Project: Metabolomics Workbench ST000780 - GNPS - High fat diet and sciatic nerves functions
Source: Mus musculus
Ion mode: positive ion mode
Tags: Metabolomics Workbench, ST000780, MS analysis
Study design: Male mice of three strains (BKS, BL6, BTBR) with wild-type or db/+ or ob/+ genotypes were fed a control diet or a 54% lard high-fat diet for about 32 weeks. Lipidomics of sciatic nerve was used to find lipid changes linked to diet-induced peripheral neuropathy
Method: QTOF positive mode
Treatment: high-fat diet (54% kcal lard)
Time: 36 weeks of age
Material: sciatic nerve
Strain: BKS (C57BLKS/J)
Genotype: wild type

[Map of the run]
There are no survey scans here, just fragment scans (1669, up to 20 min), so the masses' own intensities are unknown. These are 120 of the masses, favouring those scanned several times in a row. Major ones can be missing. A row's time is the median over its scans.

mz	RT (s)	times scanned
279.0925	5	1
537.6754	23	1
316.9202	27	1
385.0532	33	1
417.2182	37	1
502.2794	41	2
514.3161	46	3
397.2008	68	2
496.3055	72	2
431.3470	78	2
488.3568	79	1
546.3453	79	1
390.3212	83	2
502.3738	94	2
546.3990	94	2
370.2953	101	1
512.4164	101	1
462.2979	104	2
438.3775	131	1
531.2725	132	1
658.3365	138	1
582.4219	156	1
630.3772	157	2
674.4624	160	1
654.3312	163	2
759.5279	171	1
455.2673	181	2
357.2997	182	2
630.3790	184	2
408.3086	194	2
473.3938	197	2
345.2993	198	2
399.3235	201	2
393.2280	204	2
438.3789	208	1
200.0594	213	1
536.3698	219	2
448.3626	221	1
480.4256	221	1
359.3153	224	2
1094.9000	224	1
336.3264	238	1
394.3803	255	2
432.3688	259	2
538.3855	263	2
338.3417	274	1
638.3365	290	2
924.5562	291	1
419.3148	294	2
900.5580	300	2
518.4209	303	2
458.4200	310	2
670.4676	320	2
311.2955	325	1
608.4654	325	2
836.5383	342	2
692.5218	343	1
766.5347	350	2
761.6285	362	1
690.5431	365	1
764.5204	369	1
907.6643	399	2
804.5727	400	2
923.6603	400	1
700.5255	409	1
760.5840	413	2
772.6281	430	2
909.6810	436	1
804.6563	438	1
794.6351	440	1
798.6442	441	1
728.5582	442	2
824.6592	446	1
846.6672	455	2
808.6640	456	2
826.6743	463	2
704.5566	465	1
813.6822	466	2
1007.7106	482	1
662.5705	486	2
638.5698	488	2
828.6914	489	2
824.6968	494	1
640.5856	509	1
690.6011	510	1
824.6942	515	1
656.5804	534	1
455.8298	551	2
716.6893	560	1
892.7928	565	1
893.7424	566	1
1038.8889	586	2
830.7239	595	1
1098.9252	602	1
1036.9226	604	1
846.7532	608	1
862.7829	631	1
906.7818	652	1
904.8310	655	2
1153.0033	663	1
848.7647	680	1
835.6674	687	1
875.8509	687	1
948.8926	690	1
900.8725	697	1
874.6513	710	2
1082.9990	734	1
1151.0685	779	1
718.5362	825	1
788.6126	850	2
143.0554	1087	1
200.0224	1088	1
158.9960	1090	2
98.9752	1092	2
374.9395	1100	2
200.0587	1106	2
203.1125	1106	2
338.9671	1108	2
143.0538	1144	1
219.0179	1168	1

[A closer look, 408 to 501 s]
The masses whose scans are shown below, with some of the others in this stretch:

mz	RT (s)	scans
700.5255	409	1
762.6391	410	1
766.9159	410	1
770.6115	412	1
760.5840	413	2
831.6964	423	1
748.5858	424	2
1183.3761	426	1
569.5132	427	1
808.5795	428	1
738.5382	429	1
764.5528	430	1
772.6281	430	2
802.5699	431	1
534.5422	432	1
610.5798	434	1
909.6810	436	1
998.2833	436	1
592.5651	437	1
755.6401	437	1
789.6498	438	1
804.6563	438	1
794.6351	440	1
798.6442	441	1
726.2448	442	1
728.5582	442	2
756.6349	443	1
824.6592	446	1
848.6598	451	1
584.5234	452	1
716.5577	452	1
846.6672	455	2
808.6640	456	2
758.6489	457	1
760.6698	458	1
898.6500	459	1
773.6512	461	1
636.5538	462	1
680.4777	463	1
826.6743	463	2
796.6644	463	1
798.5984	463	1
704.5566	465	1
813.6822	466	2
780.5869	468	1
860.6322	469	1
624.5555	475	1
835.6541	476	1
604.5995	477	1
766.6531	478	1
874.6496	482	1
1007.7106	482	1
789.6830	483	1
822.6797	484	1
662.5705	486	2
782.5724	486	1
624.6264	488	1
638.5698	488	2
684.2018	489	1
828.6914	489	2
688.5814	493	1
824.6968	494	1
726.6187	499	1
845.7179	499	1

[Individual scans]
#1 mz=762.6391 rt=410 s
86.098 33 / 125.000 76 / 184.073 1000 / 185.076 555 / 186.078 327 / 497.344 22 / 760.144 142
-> Level 3: PC O-35:0 | C43H88NO7P | [M+H]+.
Annotated peaks: 184.073: C5H15NO4P+; 125.000: C2H6O4P+

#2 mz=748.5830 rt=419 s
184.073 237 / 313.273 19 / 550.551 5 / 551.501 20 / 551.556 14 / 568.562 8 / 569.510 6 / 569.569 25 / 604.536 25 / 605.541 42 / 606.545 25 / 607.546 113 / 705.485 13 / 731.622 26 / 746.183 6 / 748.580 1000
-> Level 3: PC 33:0 | C41H82NO8P | [M+H]+.
Annotated peaks: 748.580: precursor; 606.545: C38H72NO4+; 569.569: C40H73O+; 551.556: C40H71+; 551.501: C35H67O4+; 313.273: C19H37O3+; 184.073: C5H15NO4P+

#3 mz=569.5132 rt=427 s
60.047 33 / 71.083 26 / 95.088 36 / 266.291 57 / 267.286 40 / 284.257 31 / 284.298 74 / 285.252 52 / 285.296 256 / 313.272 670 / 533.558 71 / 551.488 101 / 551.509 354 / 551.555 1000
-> The ion is C35H69O5+.

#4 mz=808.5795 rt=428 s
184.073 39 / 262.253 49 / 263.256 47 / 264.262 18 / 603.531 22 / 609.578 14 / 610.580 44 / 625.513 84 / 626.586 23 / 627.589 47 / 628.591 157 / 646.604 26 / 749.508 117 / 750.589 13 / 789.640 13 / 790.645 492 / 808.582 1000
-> Tentative composition C44H84NNaO8P+.

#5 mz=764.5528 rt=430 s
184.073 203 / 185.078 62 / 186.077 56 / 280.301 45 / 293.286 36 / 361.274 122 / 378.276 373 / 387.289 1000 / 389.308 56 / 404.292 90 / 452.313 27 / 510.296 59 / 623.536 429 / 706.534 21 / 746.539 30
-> The ion is C44H79NO7P+.
Annotated peaks: 510.296: C27H45NO6P+; 387.289: C25H39O3+; 378.276: C19H41NO4P+; 361.274: C23H37O3+; 280.301: C19H38N+; 184.073: C5H15NO4P+

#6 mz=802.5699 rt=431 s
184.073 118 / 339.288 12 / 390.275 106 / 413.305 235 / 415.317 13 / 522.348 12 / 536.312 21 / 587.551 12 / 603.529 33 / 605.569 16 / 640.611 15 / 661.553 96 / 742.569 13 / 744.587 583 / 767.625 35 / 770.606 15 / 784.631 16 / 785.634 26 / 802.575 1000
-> The ion is C47H81NO7P+.

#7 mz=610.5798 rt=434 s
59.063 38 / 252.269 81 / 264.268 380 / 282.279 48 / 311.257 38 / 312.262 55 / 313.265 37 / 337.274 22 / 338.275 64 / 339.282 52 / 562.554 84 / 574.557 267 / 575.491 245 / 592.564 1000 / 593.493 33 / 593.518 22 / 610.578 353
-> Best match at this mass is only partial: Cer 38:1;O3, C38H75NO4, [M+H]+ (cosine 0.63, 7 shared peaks). Formula candidates: C38H76NO4+ 0.42. Losses from the precursor: 2 H2O to 574.557.

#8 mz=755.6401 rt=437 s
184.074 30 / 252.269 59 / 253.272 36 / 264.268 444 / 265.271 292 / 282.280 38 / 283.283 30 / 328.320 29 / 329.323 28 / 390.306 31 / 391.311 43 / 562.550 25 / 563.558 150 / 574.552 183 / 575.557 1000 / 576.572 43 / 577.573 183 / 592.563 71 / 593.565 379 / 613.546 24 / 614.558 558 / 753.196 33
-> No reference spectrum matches. Formula candidates: C44H88N2O5P+ 0.09.

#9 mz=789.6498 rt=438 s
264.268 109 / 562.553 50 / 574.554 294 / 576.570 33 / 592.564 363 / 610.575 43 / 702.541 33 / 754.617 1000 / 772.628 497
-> Tentative composition C44H89N2O9+.
Annotated peaks: 772.628: C44H86NO9+; 754.617: C44H84NO8+; 610.575: C38H76NO4+; 592.564: C38H74NO3+; 562.553: C37H72NO2+; 264.268: C18H34N+

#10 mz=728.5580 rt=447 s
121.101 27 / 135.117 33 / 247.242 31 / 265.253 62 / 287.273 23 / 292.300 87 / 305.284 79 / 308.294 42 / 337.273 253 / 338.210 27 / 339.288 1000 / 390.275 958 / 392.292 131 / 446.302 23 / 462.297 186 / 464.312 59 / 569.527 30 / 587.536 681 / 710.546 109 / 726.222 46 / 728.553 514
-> C41H79NO7P+; most likely C41H78NO7P as [M+H]+. No structure assigned. Likely class: Glycerophospholipids.
Annotated peaks: 728.553: precursor; 710.546: C41H77NO6P+; 587.536: C39H71O3+; 464.312: C23H47NO6P+; 462.297: C23H45NO6P+; 390.275: C20H41NO4P+; 339.288: C21H39O3+; 337.273: C21H37O3+; 308.294: C20H38NO+; 305.284: C21H37O+; 292.300: C20H38N+; 265.253: C18H33O+

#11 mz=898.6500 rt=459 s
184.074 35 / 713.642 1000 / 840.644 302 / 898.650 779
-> PS 44:3, C50H92NO10P, [M+H]+; phosphatidylserine by its class-specific fragments. Sum composition; the individual chains are not resolved.
Annotated peaks: 898.650: precursor; 840.644: C48H91NO8P+; 713.642: C47H85O4+

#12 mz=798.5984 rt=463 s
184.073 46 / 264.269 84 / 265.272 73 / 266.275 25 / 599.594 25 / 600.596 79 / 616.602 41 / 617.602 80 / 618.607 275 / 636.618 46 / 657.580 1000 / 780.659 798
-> PE 40:3, C45H84NO8P, [M+H]+; phosphatidylethanolamine by its class-specific fragments.
Annotated peaks: 657.580: C43H77O4+; 616.602: C41H78NO2+; 600.596: C37H78NO4+; 264.269: C18H34N+

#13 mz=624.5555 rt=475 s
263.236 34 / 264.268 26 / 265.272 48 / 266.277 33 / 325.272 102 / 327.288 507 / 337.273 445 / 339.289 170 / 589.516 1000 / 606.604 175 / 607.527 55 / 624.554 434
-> diacylglycerol; DG 35:2; C38H70O5; [M+NH4]+.
Annotated peaks: 624.554: precursor; 607.527: C38H71O5+; 589.516: C38H69O4+; 339.289: C21H39O3+; 337.273: C21H37O3+; 327.288: C20H39O3+; 325.272: C20H37O3+

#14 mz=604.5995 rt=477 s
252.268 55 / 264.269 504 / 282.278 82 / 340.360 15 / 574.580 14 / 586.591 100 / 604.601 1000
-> The ion is C40H78NO2+. Likely class: Sphingolipids.
Annotated peaks: 604.601: precursor; 586.591: C40H76NO+; 282.278: C18H36NO+; 264.269: C18H34N+; 252.268: C17H34N+

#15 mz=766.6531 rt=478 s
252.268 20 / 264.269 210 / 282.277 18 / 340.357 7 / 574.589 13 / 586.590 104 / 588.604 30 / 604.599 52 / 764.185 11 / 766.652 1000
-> The ion is C46H88NO7+.
Annotated peaks: 766.652: precursor; 604.599: C40H78NO2+; 588.604: C40H78NO+; 586.590: C40H76NO+; 574.589: C39H76NO+; 282.277: C18H36NO+; 264.269: C18H34N+; 252.268: C17H34N+

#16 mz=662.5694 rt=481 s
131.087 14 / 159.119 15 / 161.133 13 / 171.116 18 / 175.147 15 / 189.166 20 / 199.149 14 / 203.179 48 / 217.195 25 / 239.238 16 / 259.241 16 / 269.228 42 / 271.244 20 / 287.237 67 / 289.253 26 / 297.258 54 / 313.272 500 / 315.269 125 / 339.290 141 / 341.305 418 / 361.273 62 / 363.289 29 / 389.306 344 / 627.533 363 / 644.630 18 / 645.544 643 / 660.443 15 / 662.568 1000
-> diacylglycerol; DG 38:4; C41H72O5; [M+NH4]+. Sum composition; the individual chains are not resolved.
Annotated peaks: 662.568: precursor; 645.544: C41H73O5+; 627.533: C41H71O4+; 389.306: C25H41O3+; 363.289: C23H39O3+; 361.273: C23H37O3+; 341.305: C21H41O3+; 339.290: C21H39O3+; 315.269: C22H35O+; 313.272: C19H37O3+; 297.258: C22H33+; 289.253: C20H33O+; 287.237: C20H31O+; 269.228: C20H29+; 203.179: C15H23+

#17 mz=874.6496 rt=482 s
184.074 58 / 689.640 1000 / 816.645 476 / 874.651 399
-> C48H93NO10P+; most likely C48H92NO10P as [M+H]+. No structure assigned.
Annotated peaks: 874.651: precursor; 816.645: C46H91NO8P+; 184.074: C5H15NO4P+

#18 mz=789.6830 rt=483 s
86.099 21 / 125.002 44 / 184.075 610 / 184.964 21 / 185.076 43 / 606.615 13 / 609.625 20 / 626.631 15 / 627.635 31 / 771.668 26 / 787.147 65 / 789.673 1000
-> Fragments are those of a sphingomyelin. Mass fits SM 40:0;O2, C45H93N2O6P, as [M+H]+.
Annotated peaks: 771.668: C45H92N2O5P+; 184.075: C12H10NO+

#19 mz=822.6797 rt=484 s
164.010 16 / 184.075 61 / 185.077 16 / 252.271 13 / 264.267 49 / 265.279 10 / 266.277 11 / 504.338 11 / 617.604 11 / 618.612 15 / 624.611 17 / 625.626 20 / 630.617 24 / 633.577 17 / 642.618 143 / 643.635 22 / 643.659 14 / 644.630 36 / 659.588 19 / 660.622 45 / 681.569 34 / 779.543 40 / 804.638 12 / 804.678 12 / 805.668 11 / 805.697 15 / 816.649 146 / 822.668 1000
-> [M+H]+ of HexCer 18:1;O2/25:2, C49H91NO8 (rule-based lipid annotation).
Annotated peaks: 681.569: C41H77O7+; 660.622: C47H80O+•; 659.588: C42H77NO4+•; 644.630: C43H82NO2+; 643.635: C44H83O2+; 642.618: C43H80NO2+; 630.617: C42H80NO2+; 625.626: C44H81O+; 624.611: C43H78NO+; 264.267: C18H34N+

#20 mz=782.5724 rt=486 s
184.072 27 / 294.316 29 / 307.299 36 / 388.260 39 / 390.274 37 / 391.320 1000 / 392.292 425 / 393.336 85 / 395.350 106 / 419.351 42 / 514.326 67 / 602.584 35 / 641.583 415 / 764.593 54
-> Tentative composition C42H82NNaO8P+.
Annotated peaks: 641.583: C41H78NaO3+

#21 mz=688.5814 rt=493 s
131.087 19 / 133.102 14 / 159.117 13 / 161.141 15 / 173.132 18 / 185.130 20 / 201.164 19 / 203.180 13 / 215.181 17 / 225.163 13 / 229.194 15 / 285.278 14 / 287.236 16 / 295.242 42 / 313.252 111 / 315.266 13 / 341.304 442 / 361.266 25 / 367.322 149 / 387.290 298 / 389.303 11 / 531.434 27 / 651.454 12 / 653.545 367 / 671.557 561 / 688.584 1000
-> C43H78NO5+; most likely C43H74O5 as [M+NH4]+. No structure assigned.
Annotated peaks: 688.584: precursor; 671.557: C43H75O5+; 387.290: C25H39O3+; 367.322: C23H43O3+; 341.304: C21H41O3+; 313.252: C22H33O+; 295.242: C22H31+

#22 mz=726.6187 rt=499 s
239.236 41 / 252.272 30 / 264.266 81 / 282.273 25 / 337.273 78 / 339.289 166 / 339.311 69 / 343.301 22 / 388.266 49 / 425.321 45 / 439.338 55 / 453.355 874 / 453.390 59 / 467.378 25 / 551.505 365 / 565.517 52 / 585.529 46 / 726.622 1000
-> Tentative composition C43H84NO7+.
Annotated peaks: 726.622: precursor; 565.517: C36H69O4+; 551.505: C35H67O4+; 453.355: C27H49O5+; 339.289: C21H39O3+; 337.273: C21H37O3+; 239.236: C16H31O+

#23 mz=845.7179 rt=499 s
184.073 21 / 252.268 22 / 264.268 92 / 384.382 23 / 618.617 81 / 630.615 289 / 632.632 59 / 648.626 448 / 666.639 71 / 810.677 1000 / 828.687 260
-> C48H97N2O9+; most likely C48H93NO9 as [M+NH4]+. No structure assigned.
Annotated peaks: 828.687: C48H94NO9+; 810.677: C48H92NO8+; 666.639: C42H84NO4+; 648.626: C42H82NO3+; 632.632: C42H82NO2+; 618.617: C41H80NO2+; 264.268: C18H34N+

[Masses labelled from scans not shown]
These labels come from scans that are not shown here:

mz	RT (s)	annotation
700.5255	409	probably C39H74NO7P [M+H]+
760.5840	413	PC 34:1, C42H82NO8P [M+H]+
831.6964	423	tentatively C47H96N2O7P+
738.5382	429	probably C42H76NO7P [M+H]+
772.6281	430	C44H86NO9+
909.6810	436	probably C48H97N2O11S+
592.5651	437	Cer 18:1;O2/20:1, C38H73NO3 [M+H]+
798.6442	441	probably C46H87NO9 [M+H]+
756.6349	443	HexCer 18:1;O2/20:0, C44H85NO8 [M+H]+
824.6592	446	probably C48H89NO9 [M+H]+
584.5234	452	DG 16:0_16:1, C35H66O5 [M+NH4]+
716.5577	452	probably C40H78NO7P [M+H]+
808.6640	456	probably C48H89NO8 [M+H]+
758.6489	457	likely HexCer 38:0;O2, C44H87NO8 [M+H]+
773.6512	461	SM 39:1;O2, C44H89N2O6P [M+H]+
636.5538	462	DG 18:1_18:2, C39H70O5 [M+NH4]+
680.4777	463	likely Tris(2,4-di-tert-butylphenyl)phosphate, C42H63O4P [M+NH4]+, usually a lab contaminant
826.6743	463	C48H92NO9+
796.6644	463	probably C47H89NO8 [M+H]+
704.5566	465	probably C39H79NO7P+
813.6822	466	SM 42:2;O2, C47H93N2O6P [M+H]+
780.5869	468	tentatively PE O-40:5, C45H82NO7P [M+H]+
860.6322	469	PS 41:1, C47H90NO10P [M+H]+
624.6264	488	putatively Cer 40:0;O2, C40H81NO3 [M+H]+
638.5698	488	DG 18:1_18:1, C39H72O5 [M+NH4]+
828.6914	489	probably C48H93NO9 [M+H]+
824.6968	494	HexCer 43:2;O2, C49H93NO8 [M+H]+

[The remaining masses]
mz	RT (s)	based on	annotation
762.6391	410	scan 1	PC O-35:0, C43H88NO7P [M+H]+
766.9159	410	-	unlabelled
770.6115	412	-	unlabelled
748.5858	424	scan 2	PC 33:0, C41H82NO8P [M+H]+
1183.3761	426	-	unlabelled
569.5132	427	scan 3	probably C35H69O5+
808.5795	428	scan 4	tentatively C44H84NNaO8P+
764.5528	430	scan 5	C44H79NO7P+
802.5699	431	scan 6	probably C47H81NO7P+
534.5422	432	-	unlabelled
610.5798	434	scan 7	unlabelled
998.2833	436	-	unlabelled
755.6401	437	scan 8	unlabelled
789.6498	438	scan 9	tentatively C44H89N2O9+
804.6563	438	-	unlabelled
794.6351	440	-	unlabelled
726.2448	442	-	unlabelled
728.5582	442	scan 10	probably C41H78NO7P [M+H]+
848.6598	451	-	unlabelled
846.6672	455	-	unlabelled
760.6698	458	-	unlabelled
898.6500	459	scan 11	PS 44:3, C50H92NO10P [M+H]+
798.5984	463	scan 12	PE 40:3, C45H84NO8P [M+H]+
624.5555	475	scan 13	DG 35:2, C38H70O5 [M+NH4]+
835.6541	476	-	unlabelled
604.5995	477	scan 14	C40H78NO2+
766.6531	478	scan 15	C46H88NO7+
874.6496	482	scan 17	probably C48H92NO10P [M+H]+
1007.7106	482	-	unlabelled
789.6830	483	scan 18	SM 40:0;O2, C45H93N2O6P [M+H]+
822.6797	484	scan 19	HexCer 18:1;O2/25:2, C49H91NO8 [M+H]+
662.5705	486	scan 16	DG 38:4, C41H72O5 [M+NH4]+
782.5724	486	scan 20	tentatively C42H82NNaO8P+
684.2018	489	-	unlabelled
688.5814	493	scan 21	probably C43H74O5 [M+NH4]+
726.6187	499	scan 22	tentatively C43H84NO7+
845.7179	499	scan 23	probably C48H93NO9 [M+NH4]+